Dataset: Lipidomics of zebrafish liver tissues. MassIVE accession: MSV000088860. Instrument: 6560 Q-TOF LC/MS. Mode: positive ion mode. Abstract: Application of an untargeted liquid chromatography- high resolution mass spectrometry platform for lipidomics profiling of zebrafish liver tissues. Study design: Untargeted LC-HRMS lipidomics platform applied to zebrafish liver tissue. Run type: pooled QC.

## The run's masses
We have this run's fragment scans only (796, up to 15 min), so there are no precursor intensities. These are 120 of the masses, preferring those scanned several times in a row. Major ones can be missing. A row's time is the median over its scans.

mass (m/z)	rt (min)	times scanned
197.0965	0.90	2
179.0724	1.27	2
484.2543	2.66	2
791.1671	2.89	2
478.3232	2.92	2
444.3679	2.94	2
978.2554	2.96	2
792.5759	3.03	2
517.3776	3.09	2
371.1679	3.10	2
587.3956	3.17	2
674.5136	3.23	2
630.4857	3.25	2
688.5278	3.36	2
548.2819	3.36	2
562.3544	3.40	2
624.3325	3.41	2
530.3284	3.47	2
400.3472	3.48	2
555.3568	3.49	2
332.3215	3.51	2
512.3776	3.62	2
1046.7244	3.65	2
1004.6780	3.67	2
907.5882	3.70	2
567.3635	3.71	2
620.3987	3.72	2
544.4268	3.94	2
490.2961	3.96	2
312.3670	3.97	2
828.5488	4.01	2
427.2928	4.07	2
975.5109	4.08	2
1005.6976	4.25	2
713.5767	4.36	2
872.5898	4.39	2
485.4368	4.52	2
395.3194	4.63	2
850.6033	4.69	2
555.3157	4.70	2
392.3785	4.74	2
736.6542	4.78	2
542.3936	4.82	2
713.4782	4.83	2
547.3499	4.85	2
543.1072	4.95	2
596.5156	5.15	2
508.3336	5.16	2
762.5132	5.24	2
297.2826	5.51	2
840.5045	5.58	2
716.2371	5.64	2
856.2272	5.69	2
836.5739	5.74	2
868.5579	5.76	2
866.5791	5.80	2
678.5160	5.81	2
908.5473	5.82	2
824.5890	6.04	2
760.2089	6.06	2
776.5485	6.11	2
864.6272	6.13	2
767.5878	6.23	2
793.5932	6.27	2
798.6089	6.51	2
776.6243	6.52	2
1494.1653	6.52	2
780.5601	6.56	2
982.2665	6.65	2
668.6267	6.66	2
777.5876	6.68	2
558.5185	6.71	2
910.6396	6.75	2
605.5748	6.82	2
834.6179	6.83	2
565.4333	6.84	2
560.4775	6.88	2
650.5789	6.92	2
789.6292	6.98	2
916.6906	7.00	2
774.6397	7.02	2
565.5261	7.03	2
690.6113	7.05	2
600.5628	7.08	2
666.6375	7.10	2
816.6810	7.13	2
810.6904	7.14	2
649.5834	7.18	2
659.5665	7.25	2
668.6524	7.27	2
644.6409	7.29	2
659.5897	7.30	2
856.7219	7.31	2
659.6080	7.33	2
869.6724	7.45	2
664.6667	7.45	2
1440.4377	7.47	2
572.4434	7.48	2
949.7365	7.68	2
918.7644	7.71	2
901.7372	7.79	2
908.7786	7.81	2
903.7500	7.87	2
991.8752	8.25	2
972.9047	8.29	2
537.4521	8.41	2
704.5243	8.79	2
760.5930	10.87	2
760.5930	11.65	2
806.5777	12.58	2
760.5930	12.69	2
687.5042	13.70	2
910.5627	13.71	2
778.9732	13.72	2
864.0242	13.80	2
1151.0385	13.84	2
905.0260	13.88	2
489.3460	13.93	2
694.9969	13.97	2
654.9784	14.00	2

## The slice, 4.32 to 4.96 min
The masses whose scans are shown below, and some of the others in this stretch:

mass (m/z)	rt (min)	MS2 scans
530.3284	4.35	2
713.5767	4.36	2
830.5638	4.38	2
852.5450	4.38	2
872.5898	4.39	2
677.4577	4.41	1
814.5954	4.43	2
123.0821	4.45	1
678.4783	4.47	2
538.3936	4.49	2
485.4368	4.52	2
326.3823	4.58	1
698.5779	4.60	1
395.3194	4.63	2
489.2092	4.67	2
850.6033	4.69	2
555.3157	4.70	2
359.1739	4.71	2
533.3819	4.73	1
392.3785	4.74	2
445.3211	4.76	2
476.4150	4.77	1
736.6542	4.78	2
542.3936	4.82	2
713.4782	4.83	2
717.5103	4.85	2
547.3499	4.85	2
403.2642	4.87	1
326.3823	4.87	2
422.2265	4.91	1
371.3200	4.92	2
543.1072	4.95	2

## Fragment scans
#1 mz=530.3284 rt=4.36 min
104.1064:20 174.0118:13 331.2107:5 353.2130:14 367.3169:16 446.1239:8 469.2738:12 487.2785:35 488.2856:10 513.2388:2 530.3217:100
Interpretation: A weak lead: LPE 20:1, C25H50NO7P, [M+Na]+.
Peaks: m/z 104.1064 C5H14NO+ | m/z 367.3169 C21H44NaO3+ | m/z 487.2785 C23H45NaO7P+ | m/z 530.3217 C25H50NNaO7P+ (precursor)

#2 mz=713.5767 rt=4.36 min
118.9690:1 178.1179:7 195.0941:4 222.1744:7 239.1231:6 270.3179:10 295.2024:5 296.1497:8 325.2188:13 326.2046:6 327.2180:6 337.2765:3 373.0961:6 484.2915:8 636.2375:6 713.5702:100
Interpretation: Best ion formula, uncertain: C43H78NaO6+. Another ion of the same compound would help confirm this.

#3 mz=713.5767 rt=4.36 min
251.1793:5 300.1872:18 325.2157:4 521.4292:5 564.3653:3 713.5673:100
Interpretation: Best ion formula, uncertain: C43H78NaO6+. Another ion of the same compound would help confirm this.

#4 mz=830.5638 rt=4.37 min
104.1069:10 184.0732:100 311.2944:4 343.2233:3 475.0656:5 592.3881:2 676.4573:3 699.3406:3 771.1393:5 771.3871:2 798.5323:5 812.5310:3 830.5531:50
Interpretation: Likely formula C44H80NO11P ([M+H]+, ion C44H81NO11P+). This scan alone may not settle the call.
Ranked candidates: 10% CCCCCC=CCC1C(O)CC(=O)C1CC1OC1CCCC(=O)OC(COC(=O)CCCCCCCCCCCCCCC)COP(=O)([O-])OCC[N+](C)(C)C as [M+H]+ | 4% CCCCCC=CCC1C(O)CC(=O)C1CC1OC1CCCC(=O)OC(COC(=O)CCCCCCCCCCCCCCC)COP(=O)(O)OCC[N+](C)(C)C as [M]+ | 3% p-isopge2-pc, CCCCCCCCCCCCCCCC(=O)OCC(COP(=O)(O)OCC[N+](C)(C)C)OC(=O)CCCC=CCC1C(=O)CC(O)C1C=CC(O)CCCCC as [M]+ | 83% not listed
Peaks: m/z 104.1069 C5H14NO+ | m/z 184.0732 C5H15NO4P+ | m/z 798.5323 C43H77NO10P+ | m/z 830.5531 C44H81NO11P+ (precursor)

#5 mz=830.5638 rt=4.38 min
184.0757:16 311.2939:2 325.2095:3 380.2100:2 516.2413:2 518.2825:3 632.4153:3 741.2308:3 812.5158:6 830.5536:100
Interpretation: Likely formula C44H80NO11P ([M+H]+, ion C44H81NO11P+). This scan alone may not settle the call.
Ranked candidates: 10% CCCCCC=CCC1C(O)CC(=O)C1CC1OC1CCCC(=O)OC(COC(=O)CCCCCCCCCCCCCCC)COP(=O)([O-])OCC[N+](C)(C)C as [M+H]+ | 4% CCCCCC=CCC1C(O)CC(=O)C1CC1OC1CCCC(=O)OC(COC(=O)CCCCCCCCCCCCCCC)COP(=O)(O)OCC[N+](C)(C)C as [M]+ | 3% p-isopge2-pc, CCCCCCCCCCCCCCCC(=O)OCC(COP(=O)(O)OCC[N+](C)(C)C)OC(=O)CCCC=CCC1C(=O)CC(O)C1C=CC(O)CCCCC as [M]+ | 83% not listed
Peaks: m/z 184.0757 C12H10NO+ | m/z 311.2939 C20H39O2+ | m/z 632.4153 C29H63NO11P+ | m/z 812.5158 C44H77O11P+• | m/z 830.5536 C44H81NO11P+ (precursor)

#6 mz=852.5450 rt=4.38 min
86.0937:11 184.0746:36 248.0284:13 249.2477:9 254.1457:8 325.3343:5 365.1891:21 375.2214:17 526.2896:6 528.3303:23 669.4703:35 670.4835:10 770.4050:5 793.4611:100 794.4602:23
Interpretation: Elutes with scan 4, and the two masses fit one molecule, C44H80NO11P, as [M+H]+ there and [M+Na]+ here. So this ion is probably C44H80NNaO11P+.
Ranked candidates for C44H80NO11P [M+Na]+: 14% p-isopge2-pc, CCCCCCCCCCCCCCCC(=O)OCC(COP(=O)([O-])OCC[N+](C)(C)C)OC(=O)CCCC=CCC1C(=O)CC(O)C1C=CC(O)CCCCC | 5% CCCCCC=CCC1C(O)CC(=O)C1CC1OC1CCCC(=O)OC(COC(=O)CCCCCCCCCCCCCCC)COP(=O)([O-])OCC[N+](C)(C)C | 5% CCCCCCCCCCCCCCCC(=O)OCC(COP(=O)([O-])OCC[N+](C)(C)C)OC(=O)CCCC=CCC(C=O)C(C=CC(O)CCCCC)C(C)=O | 3% CCCCCCCCCCCCCCCC(=O)OCC(COP(=O)([O-])OCC[N+](C)(C)C)OC(=O)CCCC=CCC(C(C)=O)C(C=O)C=CC(O)CCCCC | 73% not listed
Peaks: m/z 248.0284 C6H12NNaO6P+ | m/z 793.4611 C41H71NaO11P+ | m/z 794.4602 C40H70NNaO11P+

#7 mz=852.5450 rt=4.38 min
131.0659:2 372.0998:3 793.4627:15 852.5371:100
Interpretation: Appears at about the same time as scan 4, and together they fit one molecule, C44H80NO11P, as [M+H]+ there and [M+Na]+ here. So this ion is probably C44H80NNaO11P+.
Ranked candidates for C44H80NO11P [M+Na]+: 38% p-isopge2-pc, CCCCCCCCCCCCCCCC(=O)OCC(COP(=O)([O-])OCC[N+](C)(C)C)OC(=O)CCCC=CCC1C(=O)CC(O)C1C=CC(O)CCCCC | 62% not listed
Peaks: m/z 793.4627 C41H71NaO11P+ | m/z 852.5371 C44H80NNaO11P+ (precursor)

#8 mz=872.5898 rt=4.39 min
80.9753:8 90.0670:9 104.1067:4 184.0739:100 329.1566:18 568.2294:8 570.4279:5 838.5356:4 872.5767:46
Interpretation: Probably PC 42:9;O, C50H82NO9P, as [M+H]+.
Peaks: m/z 104.1067 C5H14NO+ | m/z 184.0739 C5H15NO4P+ | m/z 872.5767 C50H83NO9P+ (precursor)

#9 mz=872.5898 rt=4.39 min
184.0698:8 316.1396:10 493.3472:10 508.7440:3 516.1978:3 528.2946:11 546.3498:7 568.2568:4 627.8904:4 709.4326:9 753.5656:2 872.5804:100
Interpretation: Best ion formula, uncertain: C50H83NO9P+.

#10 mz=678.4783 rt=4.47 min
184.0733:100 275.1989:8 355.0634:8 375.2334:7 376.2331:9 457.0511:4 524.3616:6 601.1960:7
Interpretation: Best ion formula, uncertain: C35H69NO9P+. This scan alone may not settle the call.
Peaks: m/z 184.0733 C5H15NO4P+ | m/z 275.1989 C18H27O2+

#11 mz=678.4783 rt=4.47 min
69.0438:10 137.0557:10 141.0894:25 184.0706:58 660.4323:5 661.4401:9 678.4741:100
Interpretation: Best ion formula, uncertain: C35H69NO9P+. This scan alone may not settle the call.

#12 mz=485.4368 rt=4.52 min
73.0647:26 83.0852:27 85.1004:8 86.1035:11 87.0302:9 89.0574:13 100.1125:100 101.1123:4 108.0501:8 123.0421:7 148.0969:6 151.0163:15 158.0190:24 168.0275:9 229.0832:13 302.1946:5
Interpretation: By mass alone: 148.0969 C6H14NO3+, 100.1125 C6H14N+, 85.1004 C6H13+, 83.0852 C6H11+. Tentative formulas, best first: C28H57N2O4+ 0.24. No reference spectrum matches.

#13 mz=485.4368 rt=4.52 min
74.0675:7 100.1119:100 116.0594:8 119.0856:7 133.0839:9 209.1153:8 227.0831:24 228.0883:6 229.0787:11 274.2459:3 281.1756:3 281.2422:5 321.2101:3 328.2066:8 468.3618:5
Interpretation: By mass alone: 119.0856 C9H11+, 100.1119 C6H14N+. Formula: undetermined. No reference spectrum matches.

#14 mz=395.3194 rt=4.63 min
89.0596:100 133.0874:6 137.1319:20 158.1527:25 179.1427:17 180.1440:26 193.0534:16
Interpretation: Best ion formula, uncertain: C24H43O4+.
Ranked candidates for C24H42O4 [M+H]+: 20% 2-[2-[2-(4-dodecylphenoxy)ethoxy]ethoxy]ethanol, CCCCCCCCCCCCc1ccc(OCCOCCOCCO)cc1 | 6% 2-[2-[2-(2-dodecylphenoxy)ethoxy]ethoxy]ethanol, CCCCCCCCCCCCc1ccccc1OCCOCCOCCO | 74% not listed
Peaks: m/z 137.1319 C10H17+ | m/z 179.1427 C12H19O+

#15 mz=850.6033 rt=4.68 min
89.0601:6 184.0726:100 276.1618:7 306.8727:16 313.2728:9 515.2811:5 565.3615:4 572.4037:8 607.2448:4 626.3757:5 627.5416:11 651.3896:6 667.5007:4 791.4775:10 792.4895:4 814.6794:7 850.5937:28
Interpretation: Likely formula C48H84NO9P ([M+H]+, ion C48H85NO9P+). Likely class: Glycerophospholipids.
Peaks: m/z 184.0726 C5H15NO4P+ | m/z 313.2728 C19H37O3+ | m/z 850.5937 C48H85NO9P+ (precursor)

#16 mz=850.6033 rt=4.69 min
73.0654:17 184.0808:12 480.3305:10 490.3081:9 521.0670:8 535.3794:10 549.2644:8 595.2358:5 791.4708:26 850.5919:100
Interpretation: Best ion formula, uncertain: C48H85NO9P+. Likely class: Glycerophospholipids. This scan alone may not settle the call.
Peaks: m/z 73.0654 C4H9O+ | m/z 184.0808 C5H14NO6+ | m/z 480.3305 C27H46NO6+ | m/z 490.3081 C28H45NO4P+ | m/z 535.3794 C31H54NO4P+• | m/z 850.5919 C48H85NO9P+ (precursor)

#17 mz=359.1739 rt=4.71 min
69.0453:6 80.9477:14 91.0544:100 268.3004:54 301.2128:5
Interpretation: By mass alone: 91.0544 C7H7+, 69.0453 C3H5N2+. Possible markers: 91.0544 (benzyl or tropylium). Formula: undetermined. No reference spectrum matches.

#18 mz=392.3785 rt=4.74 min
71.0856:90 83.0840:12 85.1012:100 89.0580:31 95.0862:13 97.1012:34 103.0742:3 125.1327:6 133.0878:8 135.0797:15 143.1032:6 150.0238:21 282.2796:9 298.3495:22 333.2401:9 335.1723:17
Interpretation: By mass alone: 125.1327 C9H17+, 97.1012 C7H13+, 95.0862 C7H11+, 85.1012 C6H13+, 71.0856 C5H11+. Formula: undetermined. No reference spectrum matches.

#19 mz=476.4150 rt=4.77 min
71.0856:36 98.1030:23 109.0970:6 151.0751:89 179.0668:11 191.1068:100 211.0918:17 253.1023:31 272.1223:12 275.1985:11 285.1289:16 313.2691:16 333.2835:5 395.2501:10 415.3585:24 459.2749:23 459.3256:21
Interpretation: Best ion formula, uncertain: C30H54NO3+. This scan alone may not settle the call.
Peaks: m/z 71.0856 C5H11+ | m/z 151.0751 C9H11O2+ | m/z 191.1068 C12H15O2+ | m/z 275.1985 C18H27O2+ | m/z 415.3585 C28H47O2+

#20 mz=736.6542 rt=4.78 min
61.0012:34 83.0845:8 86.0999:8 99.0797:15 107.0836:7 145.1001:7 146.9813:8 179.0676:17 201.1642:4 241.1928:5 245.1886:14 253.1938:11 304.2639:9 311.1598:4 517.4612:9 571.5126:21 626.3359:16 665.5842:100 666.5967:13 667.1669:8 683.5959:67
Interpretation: Best ion formula, uncertain: C45H86NO6+. This scan alone may not settle the call.
Peaks: m/z 83.0845 C6H11+ | m/z 99.0797 C6H11O+ | m/z 145.1001 C11H13+ | m/z 201.1642 C15H21+ | m/z 245.1886 C17H25O+ | m/z 253.1938 C19H25+ | m/z 304.2639 C20H34NO+ | m/z 517.4612 C34H61O3+ | m/z 665.5842 C45H77O3+ | m/z 666.5967 C45H78O3+• | m/z 683.5959 C45H79O4+

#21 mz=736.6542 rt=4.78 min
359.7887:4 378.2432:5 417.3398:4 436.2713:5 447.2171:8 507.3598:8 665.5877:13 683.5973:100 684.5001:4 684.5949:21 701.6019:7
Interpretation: Best ion formula, uncertain: C45H86NO6+. This scan alone may not settle the call.
Peaks: m/z 665.5877 C45H77O3+ | m/z 683.5973 C45H79O4+ | m/z 684.5949 C44H78NO4+

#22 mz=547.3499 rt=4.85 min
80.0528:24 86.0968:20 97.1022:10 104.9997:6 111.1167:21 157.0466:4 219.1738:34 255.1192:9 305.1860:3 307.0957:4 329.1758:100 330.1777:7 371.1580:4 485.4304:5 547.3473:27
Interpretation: By mass alone: 111.1167 C8H15+, 86.0968 C5H12N+. Possible markers: 86.0968 (leucine or isoleucine immonium). Formula: undetermined. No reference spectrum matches.

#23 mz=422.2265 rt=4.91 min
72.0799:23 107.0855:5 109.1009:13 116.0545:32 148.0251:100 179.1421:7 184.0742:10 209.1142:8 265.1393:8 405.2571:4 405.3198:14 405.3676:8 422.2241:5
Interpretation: By mass alone: 109.1009 C8H13+, 107.0855 C8H11+, 72.0799 C4H10N+. Formula: undetermined. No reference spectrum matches.

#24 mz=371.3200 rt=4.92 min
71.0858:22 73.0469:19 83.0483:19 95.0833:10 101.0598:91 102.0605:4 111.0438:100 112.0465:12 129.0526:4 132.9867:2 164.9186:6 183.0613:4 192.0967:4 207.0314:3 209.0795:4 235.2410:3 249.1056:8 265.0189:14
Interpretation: Best ion formula, uncertain: C22H43O4+. This spectrum alone may not be enough to confirm it.
Ranked candidates for C22H42O4 [M+H]+: 30% Di(2-ethylhexyl) adipate, CCCCC(CC)COC(=O)CCCCC(=O)OCC(CC)CCCC | 4% Dioctyl adipate, CCCCCCCCOC(=O)CCCCC(=O)OCCCCCCCC | 66% not listed
Peaks: m/z 71.0858 C5H11+ | m/z 83.0483 C5H7O+ | m/z 101.0598 C5H9O2+ | m/z 111.0438 C6H7O2+

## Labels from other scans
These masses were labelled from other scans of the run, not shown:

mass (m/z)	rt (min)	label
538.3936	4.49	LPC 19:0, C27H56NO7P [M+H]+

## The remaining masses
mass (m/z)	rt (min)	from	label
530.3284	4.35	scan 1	tentatively LPE 20:1, C25H50NO7P [M+Na]+
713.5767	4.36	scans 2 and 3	tentatively C43H78NaO6+
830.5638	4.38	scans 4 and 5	probably C44H80NO11P [M+H]+
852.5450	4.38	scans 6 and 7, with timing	probably [M+Na]+ of the molecule that gives 830.5638 (C44H80NO11P)
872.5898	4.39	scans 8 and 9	likely PC 42:9;O, C50H82NO9P [M+H]+
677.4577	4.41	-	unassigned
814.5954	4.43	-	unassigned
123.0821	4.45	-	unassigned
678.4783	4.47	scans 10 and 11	tentatively C35H69NO9P+
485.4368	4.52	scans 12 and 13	unassigned
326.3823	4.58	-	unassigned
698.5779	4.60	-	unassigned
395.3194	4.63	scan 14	tentatively C24H43O4+
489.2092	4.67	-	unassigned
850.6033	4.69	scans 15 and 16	probably C48H84NO9P [M+H]+
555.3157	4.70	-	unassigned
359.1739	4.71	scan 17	unassigned
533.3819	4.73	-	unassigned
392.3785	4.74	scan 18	unassigned
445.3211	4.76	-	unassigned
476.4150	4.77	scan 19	tentatively C30H54NO3+
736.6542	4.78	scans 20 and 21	tentatively C45H86NO6+
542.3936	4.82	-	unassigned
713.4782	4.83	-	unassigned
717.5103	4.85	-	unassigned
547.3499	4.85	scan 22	unassigned
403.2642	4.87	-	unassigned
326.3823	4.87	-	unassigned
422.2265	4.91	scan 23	unassigned
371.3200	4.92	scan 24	tentatively C22H43O4+
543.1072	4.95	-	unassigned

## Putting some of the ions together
- At 4.38 min, 2 masses probably come from one molecule, C44H80NO11P: 830.5638 [M+H]+ and 852.5450 [M+Na]+.